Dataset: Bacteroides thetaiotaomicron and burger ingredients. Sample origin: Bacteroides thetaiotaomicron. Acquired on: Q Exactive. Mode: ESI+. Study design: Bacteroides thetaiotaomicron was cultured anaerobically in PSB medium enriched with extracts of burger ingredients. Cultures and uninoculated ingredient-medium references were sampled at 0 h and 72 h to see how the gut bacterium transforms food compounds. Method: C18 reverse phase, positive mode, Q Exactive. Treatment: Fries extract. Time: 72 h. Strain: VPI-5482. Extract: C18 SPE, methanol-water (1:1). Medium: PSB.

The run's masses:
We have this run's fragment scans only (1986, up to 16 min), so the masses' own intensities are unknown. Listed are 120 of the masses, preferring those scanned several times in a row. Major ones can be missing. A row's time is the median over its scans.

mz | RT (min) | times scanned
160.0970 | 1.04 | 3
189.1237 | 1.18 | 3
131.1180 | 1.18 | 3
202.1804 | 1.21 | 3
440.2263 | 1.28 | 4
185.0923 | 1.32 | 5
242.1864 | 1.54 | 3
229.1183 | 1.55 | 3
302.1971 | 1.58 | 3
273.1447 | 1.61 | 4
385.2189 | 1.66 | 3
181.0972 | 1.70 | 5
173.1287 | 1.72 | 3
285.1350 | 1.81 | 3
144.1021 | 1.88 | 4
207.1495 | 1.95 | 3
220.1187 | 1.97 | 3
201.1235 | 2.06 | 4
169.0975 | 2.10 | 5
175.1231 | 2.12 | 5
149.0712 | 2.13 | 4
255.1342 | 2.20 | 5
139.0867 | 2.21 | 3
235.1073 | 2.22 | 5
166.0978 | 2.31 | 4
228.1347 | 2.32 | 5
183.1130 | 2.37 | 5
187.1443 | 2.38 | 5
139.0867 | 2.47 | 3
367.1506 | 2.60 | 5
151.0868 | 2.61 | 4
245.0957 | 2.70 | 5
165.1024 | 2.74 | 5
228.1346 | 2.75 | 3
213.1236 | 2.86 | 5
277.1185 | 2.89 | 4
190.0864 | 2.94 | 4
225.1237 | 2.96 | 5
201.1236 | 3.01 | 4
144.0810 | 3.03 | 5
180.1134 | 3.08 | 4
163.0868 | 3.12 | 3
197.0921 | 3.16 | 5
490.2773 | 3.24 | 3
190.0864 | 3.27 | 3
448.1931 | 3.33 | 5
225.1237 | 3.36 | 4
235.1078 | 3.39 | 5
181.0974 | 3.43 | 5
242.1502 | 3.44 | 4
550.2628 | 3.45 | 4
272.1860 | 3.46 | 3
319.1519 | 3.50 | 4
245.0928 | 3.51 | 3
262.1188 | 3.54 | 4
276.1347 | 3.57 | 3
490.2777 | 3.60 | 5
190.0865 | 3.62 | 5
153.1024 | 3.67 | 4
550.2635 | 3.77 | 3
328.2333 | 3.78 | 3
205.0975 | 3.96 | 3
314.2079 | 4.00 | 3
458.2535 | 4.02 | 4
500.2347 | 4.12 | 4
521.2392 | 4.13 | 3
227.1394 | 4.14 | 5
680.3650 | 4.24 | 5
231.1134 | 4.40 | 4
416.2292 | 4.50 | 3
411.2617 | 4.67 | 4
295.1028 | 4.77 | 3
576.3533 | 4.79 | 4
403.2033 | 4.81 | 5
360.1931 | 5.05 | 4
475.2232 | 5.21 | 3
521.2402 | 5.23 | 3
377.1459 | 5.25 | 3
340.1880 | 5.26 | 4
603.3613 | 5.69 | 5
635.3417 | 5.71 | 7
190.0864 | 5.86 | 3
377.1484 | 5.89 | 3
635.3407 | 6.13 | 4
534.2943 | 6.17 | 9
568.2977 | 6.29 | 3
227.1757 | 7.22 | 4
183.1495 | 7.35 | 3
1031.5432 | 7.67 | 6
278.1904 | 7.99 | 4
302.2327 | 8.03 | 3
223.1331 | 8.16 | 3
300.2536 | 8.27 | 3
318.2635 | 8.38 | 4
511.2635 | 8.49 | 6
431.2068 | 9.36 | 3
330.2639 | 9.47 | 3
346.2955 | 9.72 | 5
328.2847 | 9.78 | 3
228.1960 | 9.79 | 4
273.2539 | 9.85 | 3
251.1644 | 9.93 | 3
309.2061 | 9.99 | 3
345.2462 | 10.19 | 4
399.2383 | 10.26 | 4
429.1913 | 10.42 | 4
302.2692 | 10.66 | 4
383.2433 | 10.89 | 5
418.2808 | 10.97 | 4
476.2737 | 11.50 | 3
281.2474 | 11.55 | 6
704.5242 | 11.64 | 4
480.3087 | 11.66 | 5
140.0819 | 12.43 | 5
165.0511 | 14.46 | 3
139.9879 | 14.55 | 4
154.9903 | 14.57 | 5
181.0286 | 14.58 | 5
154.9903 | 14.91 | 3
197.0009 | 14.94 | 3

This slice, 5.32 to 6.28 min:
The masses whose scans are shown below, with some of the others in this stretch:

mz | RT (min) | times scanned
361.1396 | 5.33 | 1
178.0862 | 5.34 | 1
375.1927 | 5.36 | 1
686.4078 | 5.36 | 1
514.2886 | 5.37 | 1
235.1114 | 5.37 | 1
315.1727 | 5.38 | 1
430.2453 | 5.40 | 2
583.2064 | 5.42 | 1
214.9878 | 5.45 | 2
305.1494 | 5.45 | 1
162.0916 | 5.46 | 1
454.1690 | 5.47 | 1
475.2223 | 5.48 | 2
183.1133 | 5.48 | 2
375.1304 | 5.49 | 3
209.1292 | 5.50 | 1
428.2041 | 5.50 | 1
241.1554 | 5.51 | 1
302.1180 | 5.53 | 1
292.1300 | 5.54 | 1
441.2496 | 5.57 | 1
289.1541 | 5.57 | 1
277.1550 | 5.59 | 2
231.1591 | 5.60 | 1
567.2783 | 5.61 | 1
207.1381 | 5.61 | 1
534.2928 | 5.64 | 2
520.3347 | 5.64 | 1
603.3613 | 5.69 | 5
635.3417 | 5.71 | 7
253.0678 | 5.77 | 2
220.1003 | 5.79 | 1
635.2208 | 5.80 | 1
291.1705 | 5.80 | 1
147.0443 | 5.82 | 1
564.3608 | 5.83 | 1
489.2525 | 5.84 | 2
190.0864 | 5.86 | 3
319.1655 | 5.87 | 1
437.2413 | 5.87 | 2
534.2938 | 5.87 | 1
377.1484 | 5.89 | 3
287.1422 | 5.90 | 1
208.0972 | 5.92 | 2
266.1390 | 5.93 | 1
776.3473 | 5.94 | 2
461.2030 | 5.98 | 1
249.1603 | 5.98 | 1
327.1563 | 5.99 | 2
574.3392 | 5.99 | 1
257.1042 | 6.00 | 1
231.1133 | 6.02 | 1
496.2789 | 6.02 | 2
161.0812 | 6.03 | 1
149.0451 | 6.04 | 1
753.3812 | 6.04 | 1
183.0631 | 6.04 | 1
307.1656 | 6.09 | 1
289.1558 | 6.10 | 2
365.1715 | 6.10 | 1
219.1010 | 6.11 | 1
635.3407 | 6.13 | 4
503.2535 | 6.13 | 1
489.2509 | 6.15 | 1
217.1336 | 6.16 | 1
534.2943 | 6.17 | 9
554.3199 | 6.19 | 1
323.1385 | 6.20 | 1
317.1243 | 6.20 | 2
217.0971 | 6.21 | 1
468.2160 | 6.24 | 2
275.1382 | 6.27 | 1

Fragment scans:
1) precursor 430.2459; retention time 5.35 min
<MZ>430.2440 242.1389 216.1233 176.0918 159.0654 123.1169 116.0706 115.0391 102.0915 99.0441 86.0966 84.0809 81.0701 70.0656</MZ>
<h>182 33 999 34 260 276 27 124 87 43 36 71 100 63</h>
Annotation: [M+H]+ of C21H35NO8, probably COC(=O)CCC(=O)OCCN1C(C)(C)CC(OC(=O)CCC(=O)OC)CC1(C)C. Estimated probability 0.77. Class: Carboxylic acids and derivatives.
Peak formulas, by exact mass: 70.0656 C4H8N+ | 81.0701 C6H9+ | 84.0809 C5H10N+ tetrahydropyridinium (piperidine type) | 99.0441 C5H7O2+ | 102.0915 C5H12NO+ | 115.0391 C5H7O3+ | 123.1169 C9H15+ | 159.0654 C7H11O4+ | 216.1233 C10H18NO4+ | 430.2440 C21H36NO8+ precursor
Candidates for C21H35NO8 [M+H]+, with the chance of each: COC(=O)CCC(=O)OCCN1C(C)(C)CC(OC(=O)CCC(=O)OC)CC1(C)C: 0.77 | other: 0.23

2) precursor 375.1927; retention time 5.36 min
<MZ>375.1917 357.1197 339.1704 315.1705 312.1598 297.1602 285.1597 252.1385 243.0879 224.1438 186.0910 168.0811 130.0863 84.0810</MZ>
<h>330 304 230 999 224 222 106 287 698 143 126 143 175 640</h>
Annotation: C20H27N2O5+; most likely C20H26N2O5 as [M+H]+. No structure assigned. Estimated probability 0.86.
Peak formulas, by exact mass: 84.0810 C5H10N+ | 130.0863 C6H12NO2+ | 168.0811 C12H10N+ | 186.0910 C12H12NO+ | 224.1438 C16H18N+ | 252.1385 C17H18NO+ | 285.1597 C17H21N2O2+ loss of C3H6O3 | 297.1602 C18H21N2O2+ loss of C2H6O3 | 312.1598 C19H22NO3+ loss of CH5NO2 | 315.1705 C18H23N2O3+ loss of C2H4O2 | 339.1704 C20H23N2O3+ loss of 2 H2O | 375.1917 C20H27N2O5+ precursor

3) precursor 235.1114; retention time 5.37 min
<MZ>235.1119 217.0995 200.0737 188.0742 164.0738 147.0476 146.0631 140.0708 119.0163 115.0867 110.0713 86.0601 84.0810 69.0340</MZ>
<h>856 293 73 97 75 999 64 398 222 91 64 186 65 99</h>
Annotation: C9H19N2O3S+; most likely C9H18N2O3S as [M+H]+. No structure assigned. Estimated probability 0.83. Class: Carboxylic acids and derivatives.
Peak formulas, by exact mass: 69.0340 C4H5O+ | 84.0810 C5H10N+ | 86.0601 C4H8NO+ | 115.0867 C5H11N2O+ | 119.0163 C4H7O2S+ | 140.0708 C7H10NO2+ | 146.0631 C6H12NOS+ loss of C3H7NO2 | 147.0476 C6H11O2S+ loss of C3H8N2O | 164.0738 C6H14NO2S+ loss of C3H5NO | 188.0742 C8H14NO2S+ loss of CH5NO | 200.0737 C9H14NO2S+ loss of H2O + NH3 | 235.1119 C9H19N2O3S+ precursor

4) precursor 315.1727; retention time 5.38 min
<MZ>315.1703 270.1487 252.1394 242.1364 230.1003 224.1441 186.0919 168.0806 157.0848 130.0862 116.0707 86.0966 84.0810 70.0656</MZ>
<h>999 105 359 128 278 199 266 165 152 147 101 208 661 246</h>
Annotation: Composition C18H23N2O3+; not identified further. Estimated probability 0.91.
Peak formulas, by exact mass: 70.0656 C4H8N+ | 84.0810 C5H10N+ | 86.0966 C5H12N+ | 116.0707 C5H10NO2+ | 130.0862 C6H12NO2+ | 168.0806 C12H10N+ | 186.0919 C12H12NO+ | 224.1441 C16H18N+ loss of C2H5NO3 | 252.1394 C17H18NO+ loss of CH5NO2 | 270.1487 C17H20NO2+ loss of CH3NO | 315.1703 C18H23N2O3+ precursor

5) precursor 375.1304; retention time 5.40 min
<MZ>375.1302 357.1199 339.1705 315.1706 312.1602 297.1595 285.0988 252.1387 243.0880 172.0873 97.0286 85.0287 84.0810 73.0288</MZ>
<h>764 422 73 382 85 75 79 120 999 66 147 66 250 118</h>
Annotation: C17H19N4O6+; most likely C17H18N4O6 as [M+H]+. No structure assigned. Estimated probability 0.97. Class: Pteridines and derivatives.
Peak formulas, by exact mass: 73.0288 C3H5O2+ | 84.0810 C5H10N+ | 85.0287 C4H5O2+ | 97.0286 C5H5O2+ | 172.0873 C10H10N3+ | 243.0880 C12H11N4O2+ | 285.0988 C14H13N4O3+ loss of C3H6O3 | 357.1199 C17H17N4O5+ loss of H2O | 375.1302 C17H19N4O6+ precursor
Candidates for C17H18N4O6 [M+H]+, with the chance of each: Vitamin B2 aldehyde, Cc1cc2nc3c(=O)[nH]c(=O)nc-3n(CC(O)C(O)C(O)C=O)c2cc1C: 0.26 | Cc1cc2nc3c(=O)[nH]c(=O)nc-3n(CC3OC(O)C(O)C3O)c2cc1C: 0.08 | other: 0.66

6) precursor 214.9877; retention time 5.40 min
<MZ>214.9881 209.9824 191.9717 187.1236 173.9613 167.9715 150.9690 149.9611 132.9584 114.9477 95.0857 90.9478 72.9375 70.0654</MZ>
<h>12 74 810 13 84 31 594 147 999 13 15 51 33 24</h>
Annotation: Likely inorganic or metal-containing ion. Estimated probability 0.80.

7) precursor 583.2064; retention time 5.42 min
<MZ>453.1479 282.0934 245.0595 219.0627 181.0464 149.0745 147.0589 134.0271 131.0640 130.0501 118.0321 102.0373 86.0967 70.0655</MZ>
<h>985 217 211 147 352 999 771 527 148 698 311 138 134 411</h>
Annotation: Low-mass fragments fit 130.0501 C5H8NO3+, 86.0967 C5H12N+, 70.0655 C4H8N+. Commonly read as 70.0655 (proline immonium), though other structures fit. No confident formula. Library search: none.

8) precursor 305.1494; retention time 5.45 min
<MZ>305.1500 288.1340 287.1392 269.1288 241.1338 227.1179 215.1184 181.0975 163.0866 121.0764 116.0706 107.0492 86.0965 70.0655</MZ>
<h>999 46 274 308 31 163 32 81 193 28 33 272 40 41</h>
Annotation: Ion formula probably C16H21N2O4+. Estimated probability 0.85.
Peak formulas, by exact mass: 70.0655 C4H8N+ | 86.0965 C5H12N+ | 107.0492 C7H7O+ | 116.0706 C5H10NO2+ | 121.0764 C7H9N2+ | 163.0866 C9H11N2O+ | 181.0975 C9H13N2O2+ | 215.1184 C13H15N2O+ loss of C3H6O3 | 227.1179 C14H15N2O+ loss of C2H6O3 | 241.1338 C15H17N2O+ loss of CH2O2 + H2O | 269.1288 C16H17N2O2+ loss of 2 H2O | 287.1392 C16H19N2O3+ loss of H2O | 305.1500 C16H21N2O4+ precursor

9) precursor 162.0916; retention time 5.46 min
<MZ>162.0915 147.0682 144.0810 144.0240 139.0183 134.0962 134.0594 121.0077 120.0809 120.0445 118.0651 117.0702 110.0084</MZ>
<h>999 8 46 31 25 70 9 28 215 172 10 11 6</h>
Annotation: Composition C10H12NO+; not identified further. Estimated probability 1.00.
Peak formulas, by exact mass: 117.0702 C9H9+ loss of CH3NO | 118.0651 C8H8N+ loss of C2H4O | 120.0445 C7H6NO+ loss of C3H6 | 120.0809 C8H10N+ loss of C2H2O | 134.0594 C8H8NO+ loss of C2H4 | 134.0962 C9H12N+ loss of CO | 144.0810 C10H10N+ loss of H2O | 162.0915 C10H12NO+ precursor

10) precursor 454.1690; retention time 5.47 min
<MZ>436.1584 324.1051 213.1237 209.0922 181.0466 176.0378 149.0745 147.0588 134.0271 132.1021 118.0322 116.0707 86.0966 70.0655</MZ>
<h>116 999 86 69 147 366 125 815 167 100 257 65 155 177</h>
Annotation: Losses from the precursor: H2O to 436.1584. Low-mass fragments fit 132.1021 C6H14NO2+, 116.0707 C5H10NO2+, 86.0966 C5H12N+, 70.0655 C4H8N+. Commonly read as 86.0966 (leucine or isoleucine immonium), 70.0655 (proline immonium), though other structures fit. No confident formula. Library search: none.

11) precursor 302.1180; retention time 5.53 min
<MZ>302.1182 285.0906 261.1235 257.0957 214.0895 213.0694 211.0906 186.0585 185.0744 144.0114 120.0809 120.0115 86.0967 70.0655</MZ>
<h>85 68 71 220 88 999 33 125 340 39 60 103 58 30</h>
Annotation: Losses from the precursor: CH3NO to 257.0957. Candidate ion formulas, none certain: C12H20N3O4S+, score 0.87. The first would be C12H19N3O4S as [M+H]+. If C12H20N3O4S+: fragments: 285.0906 C12H17N2O4S+, 257.0957 C11H17N2O3S+, 214.0895 C10H16NO2S+, 213.0694 C9H13N2O2S+, 186.0585 C8H12NO2S+, 185.0744 C8H13N2OS+, 120.0809 C8H10N+, 120.0115 C3H6NO2S+, 86.0967 C5H12N+. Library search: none.

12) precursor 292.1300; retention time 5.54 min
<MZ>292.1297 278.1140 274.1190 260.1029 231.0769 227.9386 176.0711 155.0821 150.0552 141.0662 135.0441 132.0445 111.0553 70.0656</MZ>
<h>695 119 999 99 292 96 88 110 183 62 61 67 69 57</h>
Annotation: Ion formula probably C14H18N3O4+. Estimated probability 0.56.
Peak formulas, by exact mass: 70.0656 C4H8N+ | 111.0553 C5H7N2O+ | 132.0445 C8H6NO+ | 135.0441 C8H7O2+ | 141.0662 C6H9N2O2+ | 150.0552 C8H8NO2+ | 155.0821 C7H11N2O2+ | 176.0711 C10H10NO2+ | 231.0769 C12H11N2O3+ loss of C2H7NO | 260.1029 C13H14N3O3+ loss of CH4O | 274.1190 C14H16N3O3+ loss of H2O | 278.1140 C13H16N3O4+ loss of CH2 | 292.1297 C14H18N3O4+ precursor

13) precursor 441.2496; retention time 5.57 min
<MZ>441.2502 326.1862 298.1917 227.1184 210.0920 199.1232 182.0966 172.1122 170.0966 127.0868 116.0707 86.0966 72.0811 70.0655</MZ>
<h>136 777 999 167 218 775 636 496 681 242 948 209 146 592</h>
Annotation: Ion formula probably C24H33N4O4+. Estimated probability 0.59.
Peak formulas, by exact mass: 70.0655 C4H8N+ | 72.0811 C4H10N+ | 86.0966 C5H12N+ | 116.0707 C5H10NO2+ | 127.0868 C6H11N2O+ | 170.0966 C12H12N+ | 172.1122 C12H14N+ | 182.0966 C13H12N+ | 199.1232 C13H15N2+ | 210.0920 C14H12NO+ | 227.1184 C14H15N2O+ | 298.1917 C18H24N3O+ | 326.1862 C19H24N3O2+ | 441.2502 C24H33N4O4+ precursor

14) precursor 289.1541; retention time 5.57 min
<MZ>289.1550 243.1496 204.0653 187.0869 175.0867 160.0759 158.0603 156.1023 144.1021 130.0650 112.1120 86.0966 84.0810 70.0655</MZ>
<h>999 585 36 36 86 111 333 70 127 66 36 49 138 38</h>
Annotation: C16H21N2O3+; most likely C16H20N2O3 as [M+H]+. No structure assigned. Estimated probability 0.80. Class: Carboxylic acids and derivatives.
Peak formulas, by exact mass: 70.0655 C4H8N+ | 84.0810 C5H10N+ | 86.0966 C5H12N+ | 112.1120 C7H14N+ | 130.0650 C9H8N+ | 144.1021 C7H14NO2+ | 156.1023 C8H14NO2+ | 158.0603 C10H8NO+ | 160.0759 C10H10NO+ | 175.0867 C10H11N2O+ | 187.0869 C11H11N2O+ | 204.0653 C11H10NO3+ loss of C5H11N | 243.1496 C15H19N2O+ loss of CH2O2 | 289.1550 C16H21N2O3+ precursor

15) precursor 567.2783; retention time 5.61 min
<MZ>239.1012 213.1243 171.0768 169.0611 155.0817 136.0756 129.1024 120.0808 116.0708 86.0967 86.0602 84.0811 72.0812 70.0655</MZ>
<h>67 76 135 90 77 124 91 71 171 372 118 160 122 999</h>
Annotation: Low-mass fragments fit 171.0768 C7H11N2O3+, 169.0611 C7H9N2O3+, 155.0817 C7H11N2O2+, 129.1024 C6H13N2O+, 120.0808 C8H10N+, 116.0708 C5H10NO2+, 86.0967 C5H12N+, 86.0602 C4H8NO+, 84.0811 C5H10N+, 72.0812 C4H10N+, 70.0655 C4H8N+. Commonly read as 86.0967 (leucine or isoleucine immonium), 84.0811 (lysine or pipecolate immonium), 70.0655 (proline immonium), though other structures fit. No confident formula. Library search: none.

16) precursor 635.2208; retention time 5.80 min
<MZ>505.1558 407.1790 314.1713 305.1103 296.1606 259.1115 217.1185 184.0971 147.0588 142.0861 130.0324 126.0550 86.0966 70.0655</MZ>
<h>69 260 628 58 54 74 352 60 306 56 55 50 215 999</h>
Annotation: Low-mass fragments fit 126.0550 C6H8NO2+, 86.0966 C5H12N+, 70.0655 C4H8N+. Commonly read as 86.0966 (leucine or isoleucine immonium), 70.0655 (proline immonium), though other structures fit. No confident formula. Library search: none.

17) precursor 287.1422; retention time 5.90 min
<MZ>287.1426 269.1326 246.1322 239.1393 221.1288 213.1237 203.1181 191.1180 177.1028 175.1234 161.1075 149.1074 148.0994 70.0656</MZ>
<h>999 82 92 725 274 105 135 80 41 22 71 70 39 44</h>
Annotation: Losses from the precursor: H2O to 269.1326, CH4S to 239.1393. Candidate ion formulas, none certain: C13H23N2O3S+, score 0.84. The first would be C13H22N2O3S as [M+H]+. If C13H23N2O3S+: assigned ions: 269.1326 C13H21N2O2S+, 239.1393 C12H19N2O3+, 221.1288 C12H17N2O2+, 213.1237 C10H17N2O3+, 203.1181 C12H15N2O+, 191.1180 C11H15N2O+, 177.1028 C10H13N2O+, 161.1075 C10H13N2+, 149.1074 C9H13N2+, 70.0656 C4H8N+. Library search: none.

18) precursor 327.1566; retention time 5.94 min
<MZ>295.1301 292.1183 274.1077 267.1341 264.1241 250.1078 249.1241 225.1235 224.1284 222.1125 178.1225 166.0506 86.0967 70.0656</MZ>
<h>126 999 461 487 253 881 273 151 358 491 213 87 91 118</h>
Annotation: Ion formula probably C15H23N2O6+. Estimated probability 0.52.
Peak formulas, by exact mass: 70.0656 C4H8N+ | 86.0967 C5H12N+ | 166.0506 C8H8NO3+ | 178.1225 C11H16NO+ | 222.1125 C12H16NO3+ | 224.1284 C12H18NO3+ | 225.1235 C11H17N2O3+ | 249.1241 C13H17N2O3+ loss of C2H6O3 | 250.1078 C13H16NO4+ loss of C2H7NO2 | 264.1241 C14H18NO4+ loss of CH5NO2 | 267.1341 C13H19N2O4+ loss of C2H4O2 | 274.1077 C15H16NO4+ loss of 2 H2O + NH3 | 292.1183 C15H18NO5+ loss of H2O + NH3 | 295.1301 C14H19N2O5+ loss of CH4O

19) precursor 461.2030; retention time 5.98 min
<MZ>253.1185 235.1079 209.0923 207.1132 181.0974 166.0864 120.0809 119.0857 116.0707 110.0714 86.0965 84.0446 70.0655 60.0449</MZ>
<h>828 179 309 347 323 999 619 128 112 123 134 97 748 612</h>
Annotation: C22H29N4O7+; most likely C22H28N4O7 as [M+H]+. No structure assigned. Estimated probability 0.73.
Peak formulas, by exact mass: 60.0449 C2H6NO+ | 70.0655 C4H8N+ | 84.0446 C4H6NO+ | 86.0965 C5H12N+ | 110.0714 C5H8N3+ | 116.0707 C5H10NO2+ | 119.0857 C9H11+ | 120.0809 C8H10N+ | 166.0864 C9H12NO2+ | 181.0974 C9H13N2O2+ | 207.1132 C11H15N2O2+ | 209.0923 C10H13N2O3+ | 235.1079 C12H15N2O3+ | 253.1185 C12H17N2O4+

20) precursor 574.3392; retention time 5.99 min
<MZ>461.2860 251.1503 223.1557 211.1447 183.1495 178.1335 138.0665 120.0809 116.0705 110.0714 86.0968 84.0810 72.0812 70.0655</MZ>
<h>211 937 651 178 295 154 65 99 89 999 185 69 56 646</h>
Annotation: Low-mass fragments fit 138.0665 C6H8N3O+, 120.0809 C8H10N+, 116.0705 C5H10NO2+, 110.0714 C5H8N3+, 86.0968 C5H12N+, 84.0810 C5H10N+, 72.0812 C4H10N+, 70.0655 C4H8N+. Commonly read as 110.0714 (histidine immonium), 86.0968 (leucine or isoleucine immonium), 70.0655 (proline immonium), though other structures fit. No confident formula. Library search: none.

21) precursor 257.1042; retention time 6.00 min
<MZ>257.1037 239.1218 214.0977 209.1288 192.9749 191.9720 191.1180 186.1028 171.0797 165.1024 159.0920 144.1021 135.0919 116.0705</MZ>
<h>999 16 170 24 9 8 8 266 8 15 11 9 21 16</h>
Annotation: C13H13N4O2+; most likely C13H12N4O2 as [M+H]+. No structure assigned. Estimated probability 0.72.
Peak formulas, by exact mass: 159.0920 C10H11N2+ loss of C3H2N2O2 | 186.1028 C11H12N3+ loss of C2HNO2 | 214.0977 C12H12N3O+ loss of HNCO | 257.1037 C13H13N4O2+ precursor
Candidates for C13H12N4O2 [M+H]+, with the chance of each: Lumiflavin, Cc1cc2nc3c(O)nc(=O)nc-3n(C)c2cc1C: 0.20 | other: 0.80

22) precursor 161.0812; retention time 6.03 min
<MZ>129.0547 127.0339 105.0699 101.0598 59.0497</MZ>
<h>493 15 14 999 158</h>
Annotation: C7H13O4+; most likely C7H12O4 as [M+H]+. No structure assigned. Estimated probability 0.99.
Peak formulas, by exact mass: 59.0497 C3H7O+ | 101.0598 C5H9O2+ loss of C2H4O2 | 129.0547 C6H9O3+ loss of CH4O
Candidates for C7H12O4 [M+H]+, with the chance of each: Dimethyl glutarate, COC(=O)CCCC(=O)OC: 0.37 | Methyl hexanedioate, COC(=O)CCCCC(=O)O: 0.04 | dimethyl 2-methylbutanedioate, COC(=O)CC(C)C(=O)OC: 0.03 | other: 0.56

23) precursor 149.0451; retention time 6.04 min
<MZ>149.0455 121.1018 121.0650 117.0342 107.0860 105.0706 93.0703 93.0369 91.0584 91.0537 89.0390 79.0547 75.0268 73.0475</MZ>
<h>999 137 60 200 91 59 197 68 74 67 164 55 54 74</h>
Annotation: Low-mass fragments fit 91.0537 C7H7+, 79.0547 C6H7+. Commonly read as 91.0537 (benzyl or tropylium), though other structures fit. No confident formula. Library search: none.

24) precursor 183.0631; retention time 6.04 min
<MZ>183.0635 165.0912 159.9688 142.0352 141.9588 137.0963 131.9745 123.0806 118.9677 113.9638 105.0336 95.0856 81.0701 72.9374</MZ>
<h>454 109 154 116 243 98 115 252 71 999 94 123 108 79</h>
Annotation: Elutes with scan 22, and the two masses fit one molecule, C7H12O4, as [M+H]+ there and [M+Na]+ here. The ion is then C7H12NaO4+.

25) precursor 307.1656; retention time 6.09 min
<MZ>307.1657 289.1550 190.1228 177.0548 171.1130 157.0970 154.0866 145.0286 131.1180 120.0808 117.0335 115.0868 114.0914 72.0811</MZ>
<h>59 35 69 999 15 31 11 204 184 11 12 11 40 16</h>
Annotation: [M+H]+ of N-(4-acetamidobutyl)-3-(4-hydroxy-3-methoxyphenyl)prop-2-enamide (C16H22N2O4); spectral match. COc1cc(C=CC(=O)NCCCCNC(C)=O)ccc1O. Belongs to Cinnamic acids and derivatives.
Peak formulas, by exact mass: 72.0811 C4H10N+ | 114.0914 C6H12NO+ | 115.0868 C5H11N2O+ | 117.0335 C8H5O+ | 131.1180 C6H15N2O+ | 145.0286 C9H5O2+ | 157.0970 C7H13N2O2+ | 177.0548 C10H9O3+ feruloyl acylium | 307.1657 C16H23N2O4+ precursor

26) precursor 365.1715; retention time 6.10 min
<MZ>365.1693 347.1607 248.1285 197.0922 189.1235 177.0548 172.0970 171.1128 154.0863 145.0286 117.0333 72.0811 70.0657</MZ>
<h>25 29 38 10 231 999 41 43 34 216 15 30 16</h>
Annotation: C18H25N2O6+; most likely C18H24N2O6 as [M+H]+. No structure assigned. Estimated probability 0.98. Class: Cinnamic acids and derivatives.
Peak formulas, by exact mass: 145.0286 C9H5O2+ | 171.1128 C8H15N2O2+ | 172.0970 C8H14NO3+ | 177.0548 C10H9O3+ | 189.1235 C8H17N2O3+ | 365.1693 C18H25N2O6+ precursor
Candidates for C18H24N2O6 [M+H]+, with the chance of each: COc1cc(C=CC(=O)NCCCCNC(=O)CCC(=O)O)ccc1O (in silico): 0.18 | other: 0.82

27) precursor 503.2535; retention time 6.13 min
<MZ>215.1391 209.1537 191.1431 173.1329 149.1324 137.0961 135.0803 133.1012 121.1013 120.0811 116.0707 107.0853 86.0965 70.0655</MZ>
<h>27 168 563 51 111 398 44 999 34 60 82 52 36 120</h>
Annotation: Low-mass fragments fit 173.1329 C13H17+, 149.1324 C11H17+, 137.0961 C9H13O+, 133.1012 C10H13+, 120.0811 C8H10N+, 116.0707 C5H10NO2+, 107.0853 C8H11+, 70.0655 C4H8N+. Candidate ion formulas, none certain: C30H35N2O5+, score 0.08. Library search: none.

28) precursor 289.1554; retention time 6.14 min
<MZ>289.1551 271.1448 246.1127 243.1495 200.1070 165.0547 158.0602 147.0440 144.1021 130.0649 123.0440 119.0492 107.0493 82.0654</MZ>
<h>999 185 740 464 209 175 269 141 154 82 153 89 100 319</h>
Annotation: C16H21N2O3+; most likely C16H20N2O3 as [M+H]+. No structure assigned. Estimated probability 0.79.
Peak formulas, by exact mass: 82.0654 C5H8N+ | 107.0493 C7H7O+ | 119.0492 C8H7O+ | 123.0440 C7H7O2+ | 130.0649 C9H8N+ | 144.1021 C7H14NO2+ | 147.0440 C9H7O2+ | 158.0602 C10H8NO+ | 165.0547 C9H9O3+ | 200.1070 C13H14NO+ loss of C3H7NO2 | 243.1495 C15H19N2O+ loss of CH2O2 | 246.1127 C14H16NO3+ loss of C2H5N | 271.1448 C16H19N2O2+ loss of H2O | 289.1551 C16H21N2O3+ precursor

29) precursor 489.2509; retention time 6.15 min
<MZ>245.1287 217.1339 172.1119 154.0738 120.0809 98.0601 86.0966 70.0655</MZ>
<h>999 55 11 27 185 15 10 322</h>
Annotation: Composition C28H33N4O4+; not identified further. Estimated probability 1.00. Class: Carboxylic acids and derivatives.
Peak formulas, by exact mass: 70.0655 C4H8N+ | 120.0809 C8H10N+ | 217.1339 C13H17N2O+ | 245.1287 C14H17N2O2+

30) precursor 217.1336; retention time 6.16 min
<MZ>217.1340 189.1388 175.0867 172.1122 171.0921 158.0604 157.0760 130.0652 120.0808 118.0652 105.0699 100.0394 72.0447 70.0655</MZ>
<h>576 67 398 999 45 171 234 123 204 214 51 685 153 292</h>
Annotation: Composition C13H17N2O+; not identified further. May be an in-source fragment. Estimated probability 0.93.
Peak formulas, by exact mass: 70.0655 C4H8N+ | 72.0447 C3H6NO+ | 105.0699 C8H9+ | 118.0652 C8H8N+ loss of C5H9NO | 120.0808 C8H10N+ loss of C5H7NO | 130.0652 C9H8N+ loss of C4H9NO | 157.0760 C10H9N2+ loss of C3H8O | 158.0604 C10H8NO+ loss of C3H9N | 171.0921 C11H11N2+ loss of C2H6O | 172.1122 C12H14N+ loss of CH3NO | 175.0867 C10H11N2O+ loss of C3H6 | 189.1388 C12H17N2+ loss of CO | 217.1340 C13H17N2O+ precursor

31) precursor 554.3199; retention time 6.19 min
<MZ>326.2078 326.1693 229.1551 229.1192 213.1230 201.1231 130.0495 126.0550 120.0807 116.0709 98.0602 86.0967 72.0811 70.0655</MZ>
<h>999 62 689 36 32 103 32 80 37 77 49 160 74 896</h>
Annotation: C26H44N5O8+; most likely C26H43N5O8 as [M+H]+. No structure assigned. Estimated probability 0.98. Class: Polypeptides.
Peak formulas, by exact mass: 70.0655 C4H8N+ | 72.0811 C4H10N+ | 86.0967 C5H12N+ | 98.0602 C5H8NO+ | 116.0709 C5H10NO2+ | 126.0550 C6H8NO2+ | 201.1231 C9H17N2O3+ | 229.1551 C11H21N2O3+ | 326.2078 C16H28N3O4+
Candidates for C26H43N5O8 [M+H]+, with the chance of each: CCC(C)C(NC(=O)C1CCCN1C(=O)C1CCCN1C(=O)C(NC(=O)C(N)CC(=O)O)C(C)CC)C(=O)O (in silico): 0.11 | other: 0.89

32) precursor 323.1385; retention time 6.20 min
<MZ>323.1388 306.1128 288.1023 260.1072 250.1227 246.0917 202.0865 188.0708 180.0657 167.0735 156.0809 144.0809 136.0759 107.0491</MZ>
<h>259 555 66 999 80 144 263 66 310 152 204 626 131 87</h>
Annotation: C19H19N2O3+; most likely C19H18N2O3 as [M+H]+. No structure assigned. Estimated probability 0.86.
Peak formulas, by exact mass: 107.0491 C7H7O+ | 136.0759 C8H10NO+ | 144.0809 C10H10N+ | 156.0809 C11H10N+ | 167.0735 C12H9N+• | 180.0657 C9H10NO3+ | 188.0708 C11H10NO2+ | 202.0865 C12H12NO2+ | 246.0917 C17H12NO+ loss of C2H7NO2 | 250.1227 C17H16NO+ loss of C2H3NO2 | 260.1072 C18H14NO+ loss of CH5NO2 | 288.1023 C19H14NO2+ loss of H2O + NH3 | 306.1128 C19H16NO3+ loss of NH3 | 323.1388 C19H19N2O3+ precursor

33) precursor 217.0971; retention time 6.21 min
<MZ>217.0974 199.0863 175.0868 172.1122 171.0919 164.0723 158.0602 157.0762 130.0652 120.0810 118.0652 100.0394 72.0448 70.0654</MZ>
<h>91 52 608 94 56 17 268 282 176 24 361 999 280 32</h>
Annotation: [M+H]+ of C12H12N2O2, probably N-Acetyl-beta-oxotryptamine, CC(=O)NCC(=O)c1c[nH]c2ccccc12. Estimated probability 0.70.
Peak formulas, by exact mass: 72.0448 C3H6NO+ | 100.0394 C4H6NO2+ | 118.0652 C8H8N+ loss of C4H5NO2 | 130.0652 C9H8N+ indolylmethyl (quinolinium) | 157.0762 C10H9N2+ loss of C2H4O2 | 158.0602 C10H8NO+ loss of C2H5NO | 171.0919 C11H11N2+ loss of CH2O2 | 175.0868 C10H11N2O+ loss of C2H2O | 199.0863 C12H11N2O+ loss of H2O | 217.0974 C12H13N2O2+ precursor
Candidates for C12H12N2O2 [M+H]+, with the chance of each: N-Acetyl-beta-oxotryptamine, CC(=O)NCC(=O)c1c[nH]c2ccccc12: 0.70 | N-[(1S)-1-(1H-indol-3-yl)-2-oxoethyl]acetamide, CC(=O)NC(C=O)c1c[nH]c2ccccc12: 0.04 | other: 0.26

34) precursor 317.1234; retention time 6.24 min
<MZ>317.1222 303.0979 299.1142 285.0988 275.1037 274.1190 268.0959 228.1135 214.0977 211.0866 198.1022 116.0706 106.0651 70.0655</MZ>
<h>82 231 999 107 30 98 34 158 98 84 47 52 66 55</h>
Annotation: Ion formula probably C15H17N4O4+. A better scan would help confirm this. Estimated probability 0.61.
Peak formulas, by exact mass: 70.0655 C4H8N+ | 106.0651 C7H8N+ | 116.0706 C5H10NO2+ | 198.1022 C12H12N3+ | 211.0866 C13H11N2O+ | 214.0977 C12H12N3O+ | 228.1135 C13H14N3O+ loss of C2H3NO3 | 274.1190 C14H16N3O3+ loss of HNCO | 285.0988 C14H13N4O3+ loss of CH4O | 299.1142 C15H15N4O3+ loss of H2O | 317.1222 C15H17N4O4+ precursor

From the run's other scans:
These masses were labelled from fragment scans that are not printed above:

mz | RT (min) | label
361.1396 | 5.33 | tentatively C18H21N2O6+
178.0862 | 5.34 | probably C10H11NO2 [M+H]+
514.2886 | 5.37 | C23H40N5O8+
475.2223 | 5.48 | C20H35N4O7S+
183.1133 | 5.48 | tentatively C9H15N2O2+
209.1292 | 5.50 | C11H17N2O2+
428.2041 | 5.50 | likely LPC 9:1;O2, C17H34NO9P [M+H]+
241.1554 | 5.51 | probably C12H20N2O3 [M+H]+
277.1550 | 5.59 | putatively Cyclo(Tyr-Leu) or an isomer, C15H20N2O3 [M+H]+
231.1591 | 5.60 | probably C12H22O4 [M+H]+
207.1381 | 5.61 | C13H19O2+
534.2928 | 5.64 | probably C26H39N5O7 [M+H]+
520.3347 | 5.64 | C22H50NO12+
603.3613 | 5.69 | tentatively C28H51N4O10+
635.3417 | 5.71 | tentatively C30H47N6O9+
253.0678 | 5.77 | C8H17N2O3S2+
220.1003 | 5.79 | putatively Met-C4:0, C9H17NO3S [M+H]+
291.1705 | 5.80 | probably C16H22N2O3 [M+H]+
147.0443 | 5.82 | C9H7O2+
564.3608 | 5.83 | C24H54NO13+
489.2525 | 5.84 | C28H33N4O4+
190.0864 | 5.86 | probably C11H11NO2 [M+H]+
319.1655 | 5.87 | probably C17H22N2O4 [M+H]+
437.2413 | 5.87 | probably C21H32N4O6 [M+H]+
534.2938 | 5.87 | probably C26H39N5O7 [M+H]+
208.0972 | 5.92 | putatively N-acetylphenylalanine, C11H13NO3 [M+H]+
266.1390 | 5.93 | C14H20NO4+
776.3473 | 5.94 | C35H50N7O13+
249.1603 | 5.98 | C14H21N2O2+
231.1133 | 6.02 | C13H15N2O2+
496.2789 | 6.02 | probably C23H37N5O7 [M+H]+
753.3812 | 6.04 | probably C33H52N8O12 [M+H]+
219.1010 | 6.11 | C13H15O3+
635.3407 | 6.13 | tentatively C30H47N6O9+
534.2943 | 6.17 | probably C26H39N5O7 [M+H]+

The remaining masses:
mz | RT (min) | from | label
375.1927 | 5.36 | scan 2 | probably C20H26N2O5 [M+H]+
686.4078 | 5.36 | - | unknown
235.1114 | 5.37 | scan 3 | probably C9H18N2O3S [M+H]+
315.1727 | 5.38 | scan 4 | C18H23N2O3+
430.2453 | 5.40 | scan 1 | likely COC(=O)CCC(=O)OCCN1C(C)(C)CC(OC(=O)CCC(=O)OC)CC1(C)C, C21H35NO8 [M+H]+, usually a lab contaminant
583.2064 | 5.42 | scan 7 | unknown
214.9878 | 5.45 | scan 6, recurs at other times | probably an inorganic or metal-containing ion (perhaps background, or a peak's tail)
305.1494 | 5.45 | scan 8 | tentatively C16H21N2O4+
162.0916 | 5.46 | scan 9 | C10H12NO+
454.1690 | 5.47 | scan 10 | unknown
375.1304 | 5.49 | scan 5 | probably C17H18N4O6 [M+H]+
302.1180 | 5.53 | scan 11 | unknown
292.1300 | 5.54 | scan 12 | tentatively C14H18N3O4+
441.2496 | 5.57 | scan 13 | tentatively C24H33N4O4+
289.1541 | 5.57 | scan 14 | probably C16H20N2O3 [M+H]+
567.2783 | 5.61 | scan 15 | unknown
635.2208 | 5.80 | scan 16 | unknown
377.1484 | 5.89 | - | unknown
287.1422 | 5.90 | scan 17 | unknown
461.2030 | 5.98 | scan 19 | probably C22H28N4O7 [M+H]+
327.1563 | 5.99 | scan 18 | tentatively C15H23N2O6+
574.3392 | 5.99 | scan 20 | unknown
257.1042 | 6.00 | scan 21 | probably C13H12N4O2 [M+H]+
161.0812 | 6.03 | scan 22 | probably C7H12O4 [M+H]+
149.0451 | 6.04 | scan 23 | unknown
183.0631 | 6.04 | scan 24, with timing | probably [M+Na]+ of the molecule that gives 161.0812 (C7H12O4)
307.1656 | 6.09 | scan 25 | putatively N-(4-acetamidobutyl)-3-(4-hydroxy-3-methoxyphenyl)prop-2-enamide, C16H22N2O4 [M+H]+
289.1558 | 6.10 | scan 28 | probably C16H20N2O3 [M+H]+
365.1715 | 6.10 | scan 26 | probably C18H24N2O6 [M+H]+
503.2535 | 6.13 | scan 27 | unknown
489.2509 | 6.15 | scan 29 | C28H33N4O4+
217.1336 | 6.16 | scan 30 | C13H17N2O+
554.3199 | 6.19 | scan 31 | probably C26H43N5O8 [M+H]+
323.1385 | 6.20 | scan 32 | probably C19H18N2O3 [M+H]+
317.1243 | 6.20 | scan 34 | tentatively C15H17N4O4+
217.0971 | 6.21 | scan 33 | likely N-Acetyl-beta-oxotryptamine, C12H12N2O2 [M+H]+
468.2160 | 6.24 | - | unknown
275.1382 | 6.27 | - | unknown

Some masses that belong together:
- At 6.03 min, 2 masses probably come from one molecule, C7H12O4: 161.0812 [M+H]+ and 183.0631 [M+Na]+.